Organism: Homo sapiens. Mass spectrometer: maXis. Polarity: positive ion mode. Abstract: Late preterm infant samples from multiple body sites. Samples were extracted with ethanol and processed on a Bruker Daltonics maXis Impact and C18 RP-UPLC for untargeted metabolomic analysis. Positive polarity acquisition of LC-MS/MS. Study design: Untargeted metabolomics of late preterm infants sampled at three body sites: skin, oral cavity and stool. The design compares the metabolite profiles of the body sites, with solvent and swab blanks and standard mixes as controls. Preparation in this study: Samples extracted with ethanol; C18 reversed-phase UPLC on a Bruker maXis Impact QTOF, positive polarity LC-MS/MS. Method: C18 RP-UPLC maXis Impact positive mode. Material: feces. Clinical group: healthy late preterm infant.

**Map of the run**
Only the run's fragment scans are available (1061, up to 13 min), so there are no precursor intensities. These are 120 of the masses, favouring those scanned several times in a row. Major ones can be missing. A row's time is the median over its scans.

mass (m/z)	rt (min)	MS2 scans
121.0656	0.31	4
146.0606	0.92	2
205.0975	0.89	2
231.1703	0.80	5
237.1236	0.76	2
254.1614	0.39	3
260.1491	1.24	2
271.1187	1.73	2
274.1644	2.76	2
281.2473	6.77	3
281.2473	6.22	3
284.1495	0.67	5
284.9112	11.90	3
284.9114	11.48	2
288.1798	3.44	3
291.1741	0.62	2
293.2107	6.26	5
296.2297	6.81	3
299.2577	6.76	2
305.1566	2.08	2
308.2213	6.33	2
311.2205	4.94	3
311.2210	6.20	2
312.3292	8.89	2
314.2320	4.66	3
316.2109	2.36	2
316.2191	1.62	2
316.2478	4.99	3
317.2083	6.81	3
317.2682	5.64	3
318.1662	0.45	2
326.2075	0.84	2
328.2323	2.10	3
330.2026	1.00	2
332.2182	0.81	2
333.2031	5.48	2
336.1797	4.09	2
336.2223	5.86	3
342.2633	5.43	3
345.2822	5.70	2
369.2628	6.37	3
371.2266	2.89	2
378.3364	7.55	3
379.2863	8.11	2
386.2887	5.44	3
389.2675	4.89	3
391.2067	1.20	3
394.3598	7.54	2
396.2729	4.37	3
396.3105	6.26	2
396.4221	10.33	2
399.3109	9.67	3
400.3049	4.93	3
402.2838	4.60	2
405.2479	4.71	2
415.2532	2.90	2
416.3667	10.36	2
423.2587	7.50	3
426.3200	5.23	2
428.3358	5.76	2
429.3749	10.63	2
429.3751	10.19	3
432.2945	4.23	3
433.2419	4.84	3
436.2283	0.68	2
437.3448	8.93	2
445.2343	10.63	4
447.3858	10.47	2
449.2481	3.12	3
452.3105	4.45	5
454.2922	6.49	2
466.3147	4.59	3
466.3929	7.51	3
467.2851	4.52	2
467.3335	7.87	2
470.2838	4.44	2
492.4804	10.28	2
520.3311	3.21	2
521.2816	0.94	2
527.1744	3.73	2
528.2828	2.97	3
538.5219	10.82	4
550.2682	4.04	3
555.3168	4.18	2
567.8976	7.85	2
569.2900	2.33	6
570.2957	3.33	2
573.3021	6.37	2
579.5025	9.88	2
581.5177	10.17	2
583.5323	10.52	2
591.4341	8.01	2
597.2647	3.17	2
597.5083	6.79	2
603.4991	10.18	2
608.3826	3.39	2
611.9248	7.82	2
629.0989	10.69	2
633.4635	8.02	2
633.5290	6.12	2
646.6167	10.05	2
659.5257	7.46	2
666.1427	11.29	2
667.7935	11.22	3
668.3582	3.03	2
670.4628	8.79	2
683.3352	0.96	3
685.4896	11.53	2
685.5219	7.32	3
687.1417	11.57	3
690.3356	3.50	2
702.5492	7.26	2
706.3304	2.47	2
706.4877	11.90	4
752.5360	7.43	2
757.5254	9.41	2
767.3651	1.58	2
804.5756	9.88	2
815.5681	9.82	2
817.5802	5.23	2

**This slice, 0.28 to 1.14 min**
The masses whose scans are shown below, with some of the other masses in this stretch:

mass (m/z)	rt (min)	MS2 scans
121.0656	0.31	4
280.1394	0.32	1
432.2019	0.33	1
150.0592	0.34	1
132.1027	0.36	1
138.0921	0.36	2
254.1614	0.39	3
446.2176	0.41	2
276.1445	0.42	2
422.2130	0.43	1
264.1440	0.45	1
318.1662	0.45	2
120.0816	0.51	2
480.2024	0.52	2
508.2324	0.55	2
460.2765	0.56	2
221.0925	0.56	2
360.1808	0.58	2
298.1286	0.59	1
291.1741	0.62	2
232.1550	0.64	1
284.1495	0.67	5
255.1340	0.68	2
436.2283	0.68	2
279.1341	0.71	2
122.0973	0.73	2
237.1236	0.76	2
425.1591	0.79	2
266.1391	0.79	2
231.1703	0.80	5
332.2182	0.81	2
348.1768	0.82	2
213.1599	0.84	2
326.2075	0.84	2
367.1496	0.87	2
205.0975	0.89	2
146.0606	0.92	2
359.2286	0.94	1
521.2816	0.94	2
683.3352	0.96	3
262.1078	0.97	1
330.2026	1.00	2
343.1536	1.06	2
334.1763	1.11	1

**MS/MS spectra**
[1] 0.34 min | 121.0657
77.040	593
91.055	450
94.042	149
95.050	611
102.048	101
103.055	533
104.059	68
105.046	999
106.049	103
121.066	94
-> Ion formula C8H9O+; adduct and structure open. (p = 1.00).
Peak formulas, by exact mass: 91.055 = C7H7+; 94.042 = C6H6O+•; 95.050 = C6H7O+; 102.048 = C8H6+•; 103.055 = C8H7+; 121.066 = C8H9O+ precursor

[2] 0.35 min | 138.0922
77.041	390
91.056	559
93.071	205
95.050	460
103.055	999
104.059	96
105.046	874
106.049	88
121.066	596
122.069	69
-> Ion formula C8H12NO+; adduct and structure open. (p = 1.00). Class: Benzene and substituted derivatives.
Peak formulas, by exact mass: 91.056 = C7H7+; 93.071 = C7H9+; 95.050 = C6H7O+; 103.055 = C8H7+; 121.066 = C8H9O+

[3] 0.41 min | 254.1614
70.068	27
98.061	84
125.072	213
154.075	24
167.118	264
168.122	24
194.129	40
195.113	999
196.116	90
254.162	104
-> Tentatively Verpacamide A, NC(N)=NCCCC1NC(=O)C2CCCN2C1=O or a related isomer (C11H19N5O2, [M+H]+). (p = 0.68). Class: Carboxylic acids and derivatives.
Peak formulas, by exact mass: 98.061 = C5H8NO+; 125.072 = C6H9N2O+; 167.118 = C9H15N2O+; 195.113 = C10H15N2O2+; 254.162 = C11H20N5O2+ precursor

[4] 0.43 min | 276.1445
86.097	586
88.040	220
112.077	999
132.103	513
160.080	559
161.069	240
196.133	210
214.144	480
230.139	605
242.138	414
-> Elutes with scan 3, and the two masses fit one molecule, C11H19N5O2, as [M+H]+ there and [M+Na]+ here. Without that clue: Ion C12H22NO6+, likely [M+H]+ of C12H21NO6; structure open. (p = 0.76). Class: Carboxylic acids and derivatives.
Peak formulas, by exact mass: 86.097 = C5H12N+; 88.040 = C3H6NO2+; 112.077 = C6H10NO+; 132.103 = C6H14NO2+; 196.133 = C11H18NO2+; 214.144 = C11H20NO3+; 230.139 = C11H20NO4+

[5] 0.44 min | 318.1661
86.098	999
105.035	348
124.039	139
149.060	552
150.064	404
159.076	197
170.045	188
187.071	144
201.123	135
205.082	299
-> Ion C13H24N3O6+, likely [M+H]+ of C13H23N3O6; structure open. (p = 0.96).
Chance of each structure for C13H23N3O6 [M+H]+: 0.30 Ile-Asp-Ala, CCC(C)C(N)C(=O)NC(CC(=O)O)C(=O)NC(C)C(=O)O; 0.12 Leu-Asp-Ala, CC(C)CC(N)C(=O)NC(CC(=O)O)C(=O)NC(C)C(=O)O; 0.58 other
Peak formulas, by exact mass: 86.098 = C5H12N+; 105.035 = C7H5O+; 124.039 = C6H6NO2+; 149.060 = C9H9O2+; 159.076 = C6H11N2O3+; 170.045 = C7H8NO4+; 187.071 = C7H11N2O4+; 201.123 = C9H17N2O3+; 205.082 = C7H13N2O5+

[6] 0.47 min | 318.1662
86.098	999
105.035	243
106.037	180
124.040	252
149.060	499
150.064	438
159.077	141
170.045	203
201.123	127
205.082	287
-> Ion C13H24N3O6+, likely [M+H]+ of C13H23N3O6; structure open. (p = 0.98).
Chance of each structure for C13H23N3O6 [M+H]+: 0.30 Ile-Asp-Ala, CCC(C)C(N)C(=O)NC(CC(=O)O)C(=O)NC(C)C(=O)O; 0.12 Leu-Asp-Ala, CC(C)CC(N)C(=O)NC(CC(=O)O)C(=O)NC(C)C(=O)O; 0.58 other
Peak formulas, by exact mass: 86.098 = C5H12N+; 105.035 = C7H5O+; 124.040 = C6H6NO2+; 149.060 = C9H9O2+; 159.077 = C6H11N2O3+; 170.045 = C7H8NO4+; 201.123 = C9H17N2O3+; 205.082 = C7H13N2O5+

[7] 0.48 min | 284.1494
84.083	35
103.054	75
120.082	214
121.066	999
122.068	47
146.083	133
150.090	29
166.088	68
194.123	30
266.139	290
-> Ion C14H22NO5+, likely [M+H]+ of C14H21NO5; structure open. (p = 0.94).
Chance of each structure for C14H21NO5 [M+H]+: 0.14 OCC1C(O)C(O)C(O)CN1CCc1ccc(O)cc1 (in silico); 0.86 other
Peak formulas, by exact mass: 103.054 = C8H7+; 120.082 = C8H10N+; 121.066 = C8H9O+; 146.083 = C6H12NO3+; 166.088 = C9H12NO2+; 266.139 = C14H20NO4+

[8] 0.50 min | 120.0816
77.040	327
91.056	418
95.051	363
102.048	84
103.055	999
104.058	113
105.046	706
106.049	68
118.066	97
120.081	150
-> Ion formula C8H10N+; adduct and structure open. (p = 1.00).
Peak formulas, by exact mass: 77.040 = C6H5+; 91.056 = C7H7+; 103.055 = C8H7+; 120.081 = C8H10N+ precursor

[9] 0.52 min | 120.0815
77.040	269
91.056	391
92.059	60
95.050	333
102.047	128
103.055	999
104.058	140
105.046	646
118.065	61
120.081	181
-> Tentative composition C8H10N+. A better scan would help confirm this. (p = 0.88).
Peak formulas, by exact mass: 91.056 = C7H7+; 102.047 = C8H6+•; 103.055 = C8H7+; 120.081 = C8H10N+ precursor

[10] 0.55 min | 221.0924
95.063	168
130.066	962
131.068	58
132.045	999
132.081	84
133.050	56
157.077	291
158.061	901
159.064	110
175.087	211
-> Ion C11H13N2O3+, likely [M+H]+ of C11H12N2O3; structure open. (p = 0.97). Class: Indoles and derivatives.
Chance of each structure for C11H12N2O3 [M+H]+: 0.39 Oxindolylalanine, NC(CC1C(=O)Nc2ccccc21)C(=O)O; 0.05 2-amino-3-(3-hydroxyindol-3-yl)propanoic acid, NC(CC1(O)C=Nc2ccccc21)C(=O)O; 0.04 2-(3-amino-2-oxo-3,4-dihydro-1H-quinolin-4-yl)acetic acid, NC1C(=O)Nc2ccccc2C1CC(=O)O; 0.03 NC1CC2(O)C(O)c3ccccc3N2C1=O (in silico); 0.49 other
Peak formulas, by exact mass: 130.066 = C9H8N+; 132.045 = C8H6NO+; 132.081 = C9H10N+; 157.077 = C10H9N2+; 158.061 = C10H8NO+; 175.087 = C10H11N2O+

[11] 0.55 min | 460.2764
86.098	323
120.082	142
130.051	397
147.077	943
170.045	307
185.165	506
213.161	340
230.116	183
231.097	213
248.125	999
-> Ion C20H38N5O7+, likely [M+H]+ of C20H37N5O7; structure open. (p = 0.99).
Peak formulas, by exact mass: 120.082 = C8H10N+; 130.051 = C5H8NO3+; 147.077 = C5H11N2O3+; 170.045 = C7H8NO4+; 185.165 = C10H21N2O+; 213.161 = C11H21N2O2+; 231.097 = C9H15N2O5+; 248.125 = C9H18N3O5+

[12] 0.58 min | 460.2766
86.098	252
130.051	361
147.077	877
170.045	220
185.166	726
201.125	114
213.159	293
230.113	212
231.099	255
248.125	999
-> Ion C20H38N5O7+, likely [M+H]+ of C20H37N5O7; structure open. (p = 0.99).
Peak formulas, by exact mass: 86.098 = C5H12N+; 130.051 = C5H8NO3+; 147.077 = C5H11N2O3+; 185.166 = C10H21N2O+; 201.125 = C9H17N2O3+; 230.113 = C9H16N3O4+; 231.099 = C9H15N2O5+; 248.125 = C9H18N3O5+

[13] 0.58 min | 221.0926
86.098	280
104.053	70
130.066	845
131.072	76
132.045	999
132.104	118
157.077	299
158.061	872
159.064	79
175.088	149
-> Ion C11H13N2O3+, likely [M+H]+ of C11H12N2O3; structure open. (p = 0.96). Class: Indoles and derivatives.
Chance of each structure for C11H12N2O3 [M+H]+: 0.39 Oxindolylalanine, NC(CC1C(=O)Nc2ccccc21)C(=O)O; 0.05 2-amino-3-(3-hydroxyindol-3-yl)propanoic acid, NC(CC1(O)C=Nc2ccccc21)C(=O)O; 0.04 2-(3-amino-2-oxo-3,4-dihydro-1H-quinolin-4-yl)acetic acid, NC1C(=O)Nc2ccccc2C1CC(=O)O; 0.03 NC1CC2(O)C(O)c3ccccc3N2C1=O (in silico); 0.49 other
Peak formulas, by exact mass: 130.066 = C9H8N+; 132.045 = C8H6NO+; 157.077 = C10H9N2+; 158.061 = C10H8NO+; 175.088 = C10H11N2O+

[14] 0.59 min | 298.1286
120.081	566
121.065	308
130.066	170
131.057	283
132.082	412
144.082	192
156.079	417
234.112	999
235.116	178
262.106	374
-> Ion C14H20NO6+, likely [M+H]+ of C14H19NO6; structure open. (p = 0.96). Class: Carboxylic acids and derivatives.
Chance of each structure for C14H19NO6 [M+H]+: 0.28 O=C(O)C(Cc1ccccc1)NCC1(O)OCC(O)C1O; 0.05 O=CC(NC(Cc1ccccc1)C(=O)O)C(O)C(O)CO (in silico); 0.03 O=C(O)C(Cc1ccccc1)N=CC(O)C(O)C(O)CO (in silico); 0.64 other
Peak formulas, by exact mass: 120.081 = C8H10N+; 121.065 = C8H9O+; 130.066 = C9H8N+; 132.082 = C9H10N+; 144.082 = C10H10N+; 234.112 = C13H16NO3+

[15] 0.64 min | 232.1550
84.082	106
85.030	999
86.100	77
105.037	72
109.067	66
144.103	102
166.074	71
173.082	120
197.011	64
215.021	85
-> Fragments are those of a acylcarnitine. Mass fits CAR 4:0, C11H21NO4, as [M+H]+. The spectrum gives chain length, not branching or attachment site.
Peak formulas, by exact mass: 84.082 = C5H10N+; 144.103 = C7H14NO2+; 173.082 = C8H13O4+

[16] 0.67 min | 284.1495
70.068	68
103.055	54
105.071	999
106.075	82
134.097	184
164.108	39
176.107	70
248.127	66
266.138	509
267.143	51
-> Ion C14H22NO5+, likely [M+H]+ of C14H21NO5; structure open. (p = 0.96).
Chance of each structure for C14H21NO5 [M+H]+: 0.14 3,4,5,6-tetrahydroxy-2-(2-phenylethylamino)hexanal, O=CC(NCCc1ccccc1)C(O)C(O)C(O)CO; 0.05 OCC1OC(O)(CNCCc2ccccc2)C(O)C1O (in silico); 0.05 OC1COC(O)(CNCCc2ccccc2)C(O)C1O (in silico); 0.03 OCC1(O)OC(CNCCc2ccccc2)C(O)C1O; 0.73 other
Peak formulas, by exact mass: 103.055 = C8H7+; 105.071 = C8H9+; 134.097 = C9H12N+; 176.107 = C11H14NO+; 266.138 = C14H20NO4+

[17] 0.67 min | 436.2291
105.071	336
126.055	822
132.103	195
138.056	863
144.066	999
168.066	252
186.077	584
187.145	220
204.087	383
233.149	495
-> Ion C18H34N3O9+, likely [M+H]+ of C18H33N3O9; structure open. (p = 0.98). Class: Organooxygen compounds.
Chance of each structure for C18H33N3O9 [M+H]+: 0.10 CC(=O)NC1C(OC(C)C(N)C(=O)NC(CC(C)C)C(=O)O)OC(CO)C(O)C1O (in silico); 0.06 CCC(C)C(NC(=O)C(N)C(C)OC1OC(CO)C(O)C(O)C1NC(C)=O)C(=O)O (in silico); 0.84 other
Peak formulas, by exact mass: 105.071 = C8H9+; 126.055 = C6H8NO2+; 132.103 = C6H14NO2+; 138.056 = C7H8NO2+; 144.066 = C6H10NO3+; 168.066 = C8H10NO3+; 186.077 = C8H12NO4+; 187.145 = C9H19N2O2+; 204.087 = C8H14NO5+; 233.149 = C10H21N2O4+

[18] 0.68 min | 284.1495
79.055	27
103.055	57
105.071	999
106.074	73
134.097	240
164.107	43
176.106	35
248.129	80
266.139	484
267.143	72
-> Ion C14H22NO5+, likely [M+H]+ of C14H21NO5; structure open. (p = 0.97).
Chance of each structure for C14H21NO5 [M+H]+: 0.14 3,4,5,6-tetrahydroxy-2-(2-phenylethylamino)hexanal, O=CC(NCCc1ccccc1)C(O)C(O)C(O)CO; 0.05 OCC1OC(O)(CNCCc2ccccc2)C(O)C1O (in silico); 0.05 OC1COC(O)(CNCCc2ccccc2)C(O)C1O (in silico); 0.03 OCC1(O)OC(CNCCc2ccccc2)C(O)C1O; 0.73 other
Peak formulas, by exact mass: 103.055 = C8H7+; 105.071 = C8H9+; 134.097 = C9H12N+; 164.107 = C10H14NO+; 248.129 = C14H18NO3+; 266.139 = C14H20NO4+

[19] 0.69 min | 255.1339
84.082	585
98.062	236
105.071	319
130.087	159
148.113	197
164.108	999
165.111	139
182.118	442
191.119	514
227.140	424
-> Tentative composition C12H19N2O4+. (p = 0.76).
Peak formulas, by exact mass: 84.082 = C5H10N+; 105.071 = C8H9+; 130.087 = C6H12NO2+; 148.113 = C10H14N+; 164.108 = C10H14NO+; 182.118 = C10H16NO2+; 191.119 = C11H15N2O+; 227.140 = C11H19N2O3+

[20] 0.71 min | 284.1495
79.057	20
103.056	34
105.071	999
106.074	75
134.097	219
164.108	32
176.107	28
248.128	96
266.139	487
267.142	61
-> Ion C14H22NO5+, likely [M+H]+ of C14H21NO5; structure open. (p = 0.98).
Chance of each structure for C14H21NO5 [M+H]+: 0.14 3,4,5,6-tetrahydroxy-2-(2-phenylethylamino)hexanal, O=CC(NCCc1ccccc1)C(O)C(O)C(O)CO; 0.05 OCC1OC(O)(CNCCc2ccccc2)C(O)C1O (in silico); 0.05 OC1COC(O)(CNCCc2ccccc2)C(O)C1O (in silico); 0.03 OCC1(O)OC(CNCCc2ccccc2)C(O)C1O; 0.73 other
Peak formulas, by exact mass: 105.071 = C8H9+; 134.097 = C9H12N+; 248.128 = C14H18NO3+; 266.139 = C14H20NO4+

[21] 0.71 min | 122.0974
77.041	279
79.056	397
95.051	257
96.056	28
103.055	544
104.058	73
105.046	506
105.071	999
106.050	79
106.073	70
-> Precursor loses NH3 to 105.071, C2H7N to 77.041. Low-mass fragments fit 105.071 C8H9+. No confident formula. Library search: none.

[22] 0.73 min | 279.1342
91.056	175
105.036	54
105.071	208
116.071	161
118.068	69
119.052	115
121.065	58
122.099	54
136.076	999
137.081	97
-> Formula C14H18N2O4, ion [M+H]+. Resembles tyrosyl-proline (NC(Cc1ccc(O)cc1)C(=O)N1CCCC1C(=O)O) but not peak for peak; possibly an isomer. Class: Organic acids and derivatives / Carboxylic acids and derivatives.
Peak formulas, by exact mass: 116.071 = C5H10NO2+; 121.065 = C8H9O+; 136.076 = C8H10NO+

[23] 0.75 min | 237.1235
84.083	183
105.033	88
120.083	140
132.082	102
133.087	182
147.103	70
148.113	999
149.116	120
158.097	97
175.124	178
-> Ion formula C12H17N2O3+; adduct and structure open. (p = 0.99).
Peak formulas, by exact mass: 132.082 = C9H10N+; 148.113 = C10H14N+; 158.097 = C11H12N+; 175.124 = C11H15N2+

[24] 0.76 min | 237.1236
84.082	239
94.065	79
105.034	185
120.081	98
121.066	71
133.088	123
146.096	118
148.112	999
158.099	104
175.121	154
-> Ion formula C12H17N2O3+; adduct and structure open. (p = 0.99).
Peak formulas, by exact mass: 94.065 = C6H8N+; 105.034 = C7H5O+; 120.081 = C8H10N+; 121.066 = C8H9O+; 146.096 = C10H12N+; 148.112 = C10H14N+

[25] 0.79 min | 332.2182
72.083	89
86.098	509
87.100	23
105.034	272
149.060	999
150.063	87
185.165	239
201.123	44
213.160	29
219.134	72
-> Ion C15H30N3O5+, likely [M+H]+ of C15H29N3O5; structure open. (p = 0.96).
Peak formulas, by exact mass: 105.034 = C7H5O+; 149.060 = C9H9O2+; 185.165 = C10H21N2O+; 201.123 = C9H17N2O3+; 219.134 = C9H19N2O4+

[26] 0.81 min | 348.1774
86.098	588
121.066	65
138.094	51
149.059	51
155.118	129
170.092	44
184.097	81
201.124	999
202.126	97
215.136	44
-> Ion C14H26N3O7+, likely [M+H]+ of C14H25N3O7; structure open. (p = 0.96).
Chance of each structure for C14H25N3O7 [M+H]+: 0.19 Asp-Leu-Thr, CC(C)CC(NC(=O)C(N)CC(=O)O)C(=O)NC(C(=O)O)C(C)O; 0.13 Asp-Ile-Thr, CCC(C)C(NC(=O)C(N)CC(=O)O)C(=O)NC(C(=O)O)C(C)O; 0.68 other
Peak formulas, by exact mass: 86.098 = C5H12N+; 121.066 = C8H9O+; 155.118 = C8H15N2O+; 170.092 = C7H12N3O2+; 184.097 = C9H14NO3+; 201.124 = C9H17N2O3+

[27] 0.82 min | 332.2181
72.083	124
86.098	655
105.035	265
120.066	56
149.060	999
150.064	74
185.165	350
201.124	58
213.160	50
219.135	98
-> Ion C15H30N3O5+, likely [M+H]+ of C15H29N3O5; structure open. (p = 0.97).
Peak formulas, by exact mass: 86.098 = C5H12N+; 105.035 = C7H5O+; 120.066 = C4H10NO3+; 149.060 = C9H9O2+; 185.165 = C10H21N2O+; 201.124 = C9H17N2O3+; 213.160 = C11H21N2O2+; 219.135 = C9H19N2O4+

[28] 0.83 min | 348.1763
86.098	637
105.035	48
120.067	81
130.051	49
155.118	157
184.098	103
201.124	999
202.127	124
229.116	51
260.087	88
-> Ion C14H26N3O7+, likely [M+H]+ of C14H25N3O7; structure open. (p = 0.97).
Chance of each structure for C14H25N3O7 [M+H]+: 0.20 Asp-Leu-Thr, CC(C)CC(NC(=O)C(N)CC(=O)O)C(=O)NC(C(=O)O)C(C)O; 0.13 Asp-Ile-Thr, CCC(C)C(NC(=O)C(N)CC(=O)O)C(=O)NC(C(=O)O)C(C)O; 0.67 other
Peak formulas, by exact mass: 86.098 = C5H12N+; 120.067 = C4H10NO3+; 130.051 = C5H8NO3+; 155.118 = C8H15N2O+; 184.098 = C9H14NO3+; 201.124 = C9H17N2O3+; 260.087 = C9H14N3O6+

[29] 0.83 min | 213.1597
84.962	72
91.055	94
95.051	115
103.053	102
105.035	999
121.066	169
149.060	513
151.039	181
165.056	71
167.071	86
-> Ion formula C11H21N2O2+; adduct and structure open. Another ion of the same compound would help confirm this. (p = 0.95).
Peak formulas, by exact mass: 91.055 = C7H7+; 105.035 = C7H5O+; 121.066 = C8H9O+

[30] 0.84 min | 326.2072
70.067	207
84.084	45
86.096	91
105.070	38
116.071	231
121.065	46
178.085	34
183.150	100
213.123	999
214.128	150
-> Tentatively Ile-Pro-Pro, CCC(C)C(N)C(=O)N1CCCC1C(=O)N1CCCC1C(=O)O or a related isomer (C16H27N3O4, [M+H]+). (p = 0.52). Class: Polypeptides.
Chance of each structure for C16H27N3O4 [M+H]+: 0.34 Ile-Pro-Pro, CCC(C)C(N)C(=O)N1CCCC1C(=O)N1CCCC1C(=O)O; 0.30 Leu-Pro-Pro, CC(C)CC(N)C(=O)N1CCCC1C(=O)N1CCCC1C(=O)O; 0.36 other
Peak formulas, by exact mass: 86.096 = C5H12N+; 116.071 = C5H10NO2+; 121.065 = C8H9O+; 183.150 = C10H19N2O+; 213.123 = C10H17N2O3+

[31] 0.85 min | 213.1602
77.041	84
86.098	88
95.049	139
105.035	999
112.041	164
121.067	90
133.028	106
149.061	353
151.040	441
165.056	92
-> Tentative composition C11H21N2O2+. Another ion of the same compound would help confirm this. Some main peaks are unassigned, so the spectrum may be mixed.

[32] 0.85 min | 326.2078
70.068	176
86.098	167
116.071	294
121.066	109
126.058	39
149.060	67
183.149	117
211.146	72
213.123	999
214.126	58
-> Tentatively Ile-Pro-Pro, CCC(C)C(N)C(=O)N1CCCC1C(=O)N1CCCC1C(=O)O or a related isomer (C16H27N3O4, [M+H]+). (p = 0.52). Class: Polypeptides.
Chance of each structure for C16H27N3O4 [M+H]+: 0.34 Ile-Pro-Pro, CCC(C)C(N)C(=O)N1CCCC1C(=O)N1CCCC1C(=O)O; 0.30 Leu-Pro-Pro, CC(C)CC(N)C(=O)N1CCCC1C(=O)N1CCCC1C(=O)O; 0.36 other
Peak formulas, by exact mass: 116.071 = C5H10NO2+; 121.066 = C8H9O+; 149.060 = C9H9O2+; 183.149 = C10H19N2O+; 211.146 = C11H19N2O2+; 213.123 = C10H17N2O3+

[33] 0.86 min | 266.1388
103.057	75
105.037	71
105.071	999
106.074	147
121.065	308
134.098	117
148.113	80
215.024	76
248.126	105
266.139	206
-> Ion formula C14H20NO4+; adduct and structure open. (p = 1.00).
Peak formulas, by exact mass: 105.071 = C8H9+; 121.065 = C8H9O+; 134.098 = C9H12N+; 148.113 = C10H14N+; 266.139 = C14H20NO4+ precursor

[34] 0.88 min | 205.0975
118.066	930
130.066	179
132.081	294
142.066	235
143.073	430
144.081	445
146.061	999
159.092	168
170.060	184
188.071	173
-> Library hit: Tryptophan; C11H12N2O2; [M+H]+; NC(Cc1c[nH]c2ccccc12)C(=O)O. Compound class: Organoheterocyclic compounds / Indoles and derivatives.
Peak formulas, by exact mass: 118.066 = C8H8N+ (piece *c1c[nH]c2ccccc12); 130.066 = C9H8N+ indolylmethyl (quinolinium); 132.081 = C9H10N+ (piece *Cc1c[nH]c2ccccc12); 142.066 = C10H8N+; 143.073 = C10H9N+•; 144.081 = C10H10N+; 146.061 = C9H8NO+; 159.092 = C10H11N2+ tryptophan immonium; 170.060 = C11H8NO+; 188.071 = C11H10NO2+

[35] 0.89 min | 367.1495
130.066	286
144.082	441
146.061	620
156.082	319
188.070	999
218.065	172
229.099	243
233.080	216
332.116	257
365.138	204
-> Formula C17H22N2O7, ion [M+H]+. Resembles 1-beta-D-Glucopyranosyl-L-tryptophan (NC(Cc1cn(C2OC(CO)C(O)C(O)C2O)c2ccccc12)C(=O)O) but not peak for peak; possibly an isomer. Compound class: Nucleosides, nucleotides, and analogues > Nucleoside and nucleotide analogues.
Peak formulas, by exact mass: 130.066 = C9H8N+; 144.082 = C10H10N+; 146.061 = C9H8NO+; 156.082 = C11H10N+; 188.070 = C11H10NO2+; 229.099 = C13H13N2O2+; 332.116 = C17H18NO6+

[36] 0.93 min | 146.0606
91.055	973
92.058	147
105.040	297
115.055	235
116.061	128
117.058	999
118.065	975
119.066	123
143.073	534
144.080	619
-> Ion formula C9H8NO+; adduct and structure open. (p = 1.00). Class: Indoles and derivatives. May be an in-source fragment.
Peak formulas, by exact mass: 91.055 = C7H7+; 117.058 = C8H7N+•; 118.065 = C8H8N+

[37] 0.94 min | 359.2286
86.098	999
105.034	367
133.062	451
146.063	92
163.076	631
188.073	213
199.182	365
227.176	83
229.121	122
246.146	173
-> Ion C16H31N4O5+, likely [M+H]+ of C16H30N4O5; structure open. (p = 0.92). Class: Polypeptides.
Chance of each structure for C16H30N4O5 [M+H]+: 0.06 Ile-Leu-Asn, CCC(C)C(N)C(=O)NC(CC(C)C)C(=O)NC(CC(N)=O)C(=O)O; 0.06 Leu-Leu-Asn, CC(C)CC(N)C(=O)NC(CC(C)C)C(=O)NC(CC(N)=O)C(=O)O; 0.88 other
Peak formulas, by exact mass: 86.098 = C5H12N+; 105.034 = C7H5O+; 133.062 = C4H9N2O3+; 163.076 = C10H11O2+; 199.182 = C11H23N2O+; 227.176 = C12H23N2O2+; 229.121 = C13H15N3O+•; 246.146 = C10H20N3O4+

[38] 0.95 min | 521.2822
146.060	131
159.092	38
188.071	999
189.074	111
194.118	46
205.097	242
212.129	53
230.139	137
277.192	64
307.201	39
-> Ion C22H41N4O10+, likely [M+H]+ of C22H40N4O10; structure open. (p = 0.86). Class: Carboxylic acids and derivatives. A better scan would help confirm this.
Peak formulas, by exact mass: 146.060 = C9H8NO+; 188.071 = C11H10NO2+; 194.118 = C11H16NO2+; 205.097 = C11H13N2O2+; 212.129 = C11H18NO3+; 230.139 = C11H20NO4+; 277.192 = C16H25N2O2+

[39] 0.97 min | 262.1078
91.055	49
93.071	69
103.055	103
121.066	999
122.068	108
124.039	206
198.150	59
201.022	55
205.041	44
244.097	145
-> Ion C14H16NO4+, likely [M+H]+ of C14H15NO4; structure open. (p = 0.82).
Peak formulas, by exact mass: 91.055 = C7H7+; 93.071 = C7H9+; 103.055 = C8H7+; 121.066 = C8H9O+; 124.039 = C6H6NO2+; 244.097 = C14H14NO3+

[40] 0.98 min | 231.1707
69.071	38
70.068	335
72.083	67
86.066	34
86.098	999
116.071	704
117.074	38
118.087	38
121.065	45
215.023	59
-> Ion formula C11H23N2O3+; adduct and structure open. A better scan would help confirm this. Some main peaks are unassigned, so the spectrum may be mixed.

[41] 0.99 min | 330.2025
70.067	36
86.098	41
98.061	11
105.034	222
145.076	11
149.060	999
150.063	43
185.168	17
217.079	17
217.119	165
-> Tentative composition C15H28N3O5+. Another ion of the same compound would help confirm this. (p = 0.83).
Peak formulas, by exact mass: 86.098 = C5H12N+; 105.034 = C7H5O+; 149.060 = C9H9O2+; 217.119 = C9H17N2O4+

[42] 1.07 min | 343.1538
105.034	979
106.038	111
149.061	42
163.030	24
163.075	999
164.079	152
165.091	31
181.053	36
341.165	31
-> [M+H]+ of C20H22O5; best candidate, uncertain: Di(propylene glycol) dibenzoate, CC(COCC(C)OC(=O)c1ccccc1)OC(=O)c1ccccc1. (p = 0.61). Class: Benzene and substituted derivatives.
Chance of each structure for C20H22O5 [M+H]+: 0.61 Di(propylene glycol) dibenzoate, CC(COCC(C)OC(=O)c1ccccc1)OC(=O)c1ccccc1; 0.11 2-(2-benzoyloxypropoxy)propyl benzoate, CC(COC(=O)c1ccccc1)OCC(C)OC(=O)c1ccccc1; 0.10 3-(3-benzoyloxypropoxy)propyl benzoate, O=C(OCCCOCCCOC(=O)c1ccccc1)c1ccccc1; 0.09 2-(1-benzoyloxypropan-2-yloxy)propyl benzoate, CC(COC(=O)c1ccccc1)OC(C)COC(=O)c1ccccc1; 0.09 other
Peak formulas, by exact mass: 105.034 = C7H5O+; 149.061 = C9H9O2+; 163.075 = C10H11O2+

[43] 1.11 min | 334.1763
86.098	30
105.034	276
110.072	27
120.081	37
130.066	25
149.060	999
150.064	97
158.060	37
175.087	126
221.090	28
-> Tentative composition C17H24N3O4+. The call may need more than this one scan. (p = 0.66).
Chance of each structure for C17H23N3O4 [M+H]+: 0.39 Ala-Pro-Phe, CC(N)C(=O)N1CCCC1C(=O)NC(Cc1ccccc1)C(=O)O; 0.61 other
Peak formulas, by exact mass: 105.034 = C7H5O+; 149.060 = C9H9O2+; 175.087 = C10H11N2O+

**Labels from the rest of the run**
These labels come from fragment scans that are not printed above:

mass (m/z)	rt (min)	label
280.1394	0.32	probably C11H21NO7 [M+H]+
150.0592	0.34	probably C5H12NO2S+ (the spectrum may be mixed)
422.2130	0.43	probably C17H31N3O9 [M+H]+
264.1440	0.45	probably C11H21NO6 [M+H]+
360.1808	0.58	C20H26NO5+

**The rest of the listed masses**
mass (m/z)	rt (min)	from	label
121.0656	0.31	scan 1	C8H9O+
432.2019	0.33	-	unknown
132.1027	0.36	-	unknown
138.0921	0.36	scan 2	C8H12NO+
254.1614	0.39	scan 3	tentatively Verpacamide A or an isomer, C11H19N5O2 [M+H]+
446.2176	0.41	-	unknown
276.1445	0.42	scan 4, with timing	probably C12H21NO6 [M+H]+, though it may just be [M+Na]+ of the molecule that gives 254.1614 (tentatively Verpacamide A or an isomer)
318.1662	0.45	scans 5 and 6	probably C13H23N3O6 [M+H]+
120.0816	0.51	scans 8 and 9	C8H10N+
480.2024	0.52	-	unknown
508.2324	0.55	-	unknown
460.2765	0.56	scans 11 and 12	probably C20H37N5O7 [M+H]+
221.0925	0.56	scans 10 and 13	probably C11H12N2O3 [M+H]+
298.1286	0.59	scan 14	probably C14H19NO6 [M+H]+
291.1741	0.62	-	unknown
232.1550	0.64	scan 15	CAR 4:0, C11H21NO4 [M+H]+
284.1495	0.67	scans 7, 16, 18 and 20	probably C14H21NO5 [M+H]+
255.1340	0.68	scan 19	tentatively C12H19N2O4+
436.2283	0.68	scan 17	probably C18H33N3O9 [M+H]+
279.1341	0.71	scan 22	tentatively tyrosyl-proline or an isomer, C14H18N2O4 [M+H]+
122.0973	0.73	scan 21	unknown
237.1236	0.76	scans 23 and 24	C12H17N2O3+
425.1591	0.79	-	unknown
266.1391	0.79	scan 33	C14H20NO4+
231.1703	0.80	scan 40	probably C11H23N2O3+ (the spectrum may be mixed)
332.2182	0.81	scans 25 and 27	probably C15H29N3O5 [M+H]+
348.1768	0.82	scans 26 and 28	probably C14H25N3O7 [M+H]+
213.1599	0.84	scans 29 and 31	probably C11H21N2O2+
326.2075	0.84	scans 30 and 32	tentatively Ile-Pro-Pro or an isomer, C16H27N3O4 [M+H]+
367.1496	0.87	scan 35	tentatively 1-beta-D-Glucopyranosyl-L-tryptophan or an isomer, C17H22N2O7 [M+H]+
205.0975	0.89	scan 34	putatively Tryptophan, C11H12N2O2 [M+H]+
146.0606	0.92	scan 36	C9H8NO+
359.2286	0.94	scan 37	probably C16H30N4O5 [M+H]+
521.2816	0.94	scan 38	probably C22H40N4O10 [M+H]+
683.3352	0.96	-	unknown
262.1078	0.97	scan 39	probably C14H15NO4 [M+H]+
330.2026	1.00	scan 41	tentatively C15H28N3O5+
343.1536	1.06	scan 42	tentatively Di(propylene glycol) dibenzoate, C20H22O5 [M+H]+, usually a lab contaminant
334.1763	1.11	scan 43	tentatively C17H24N3O4+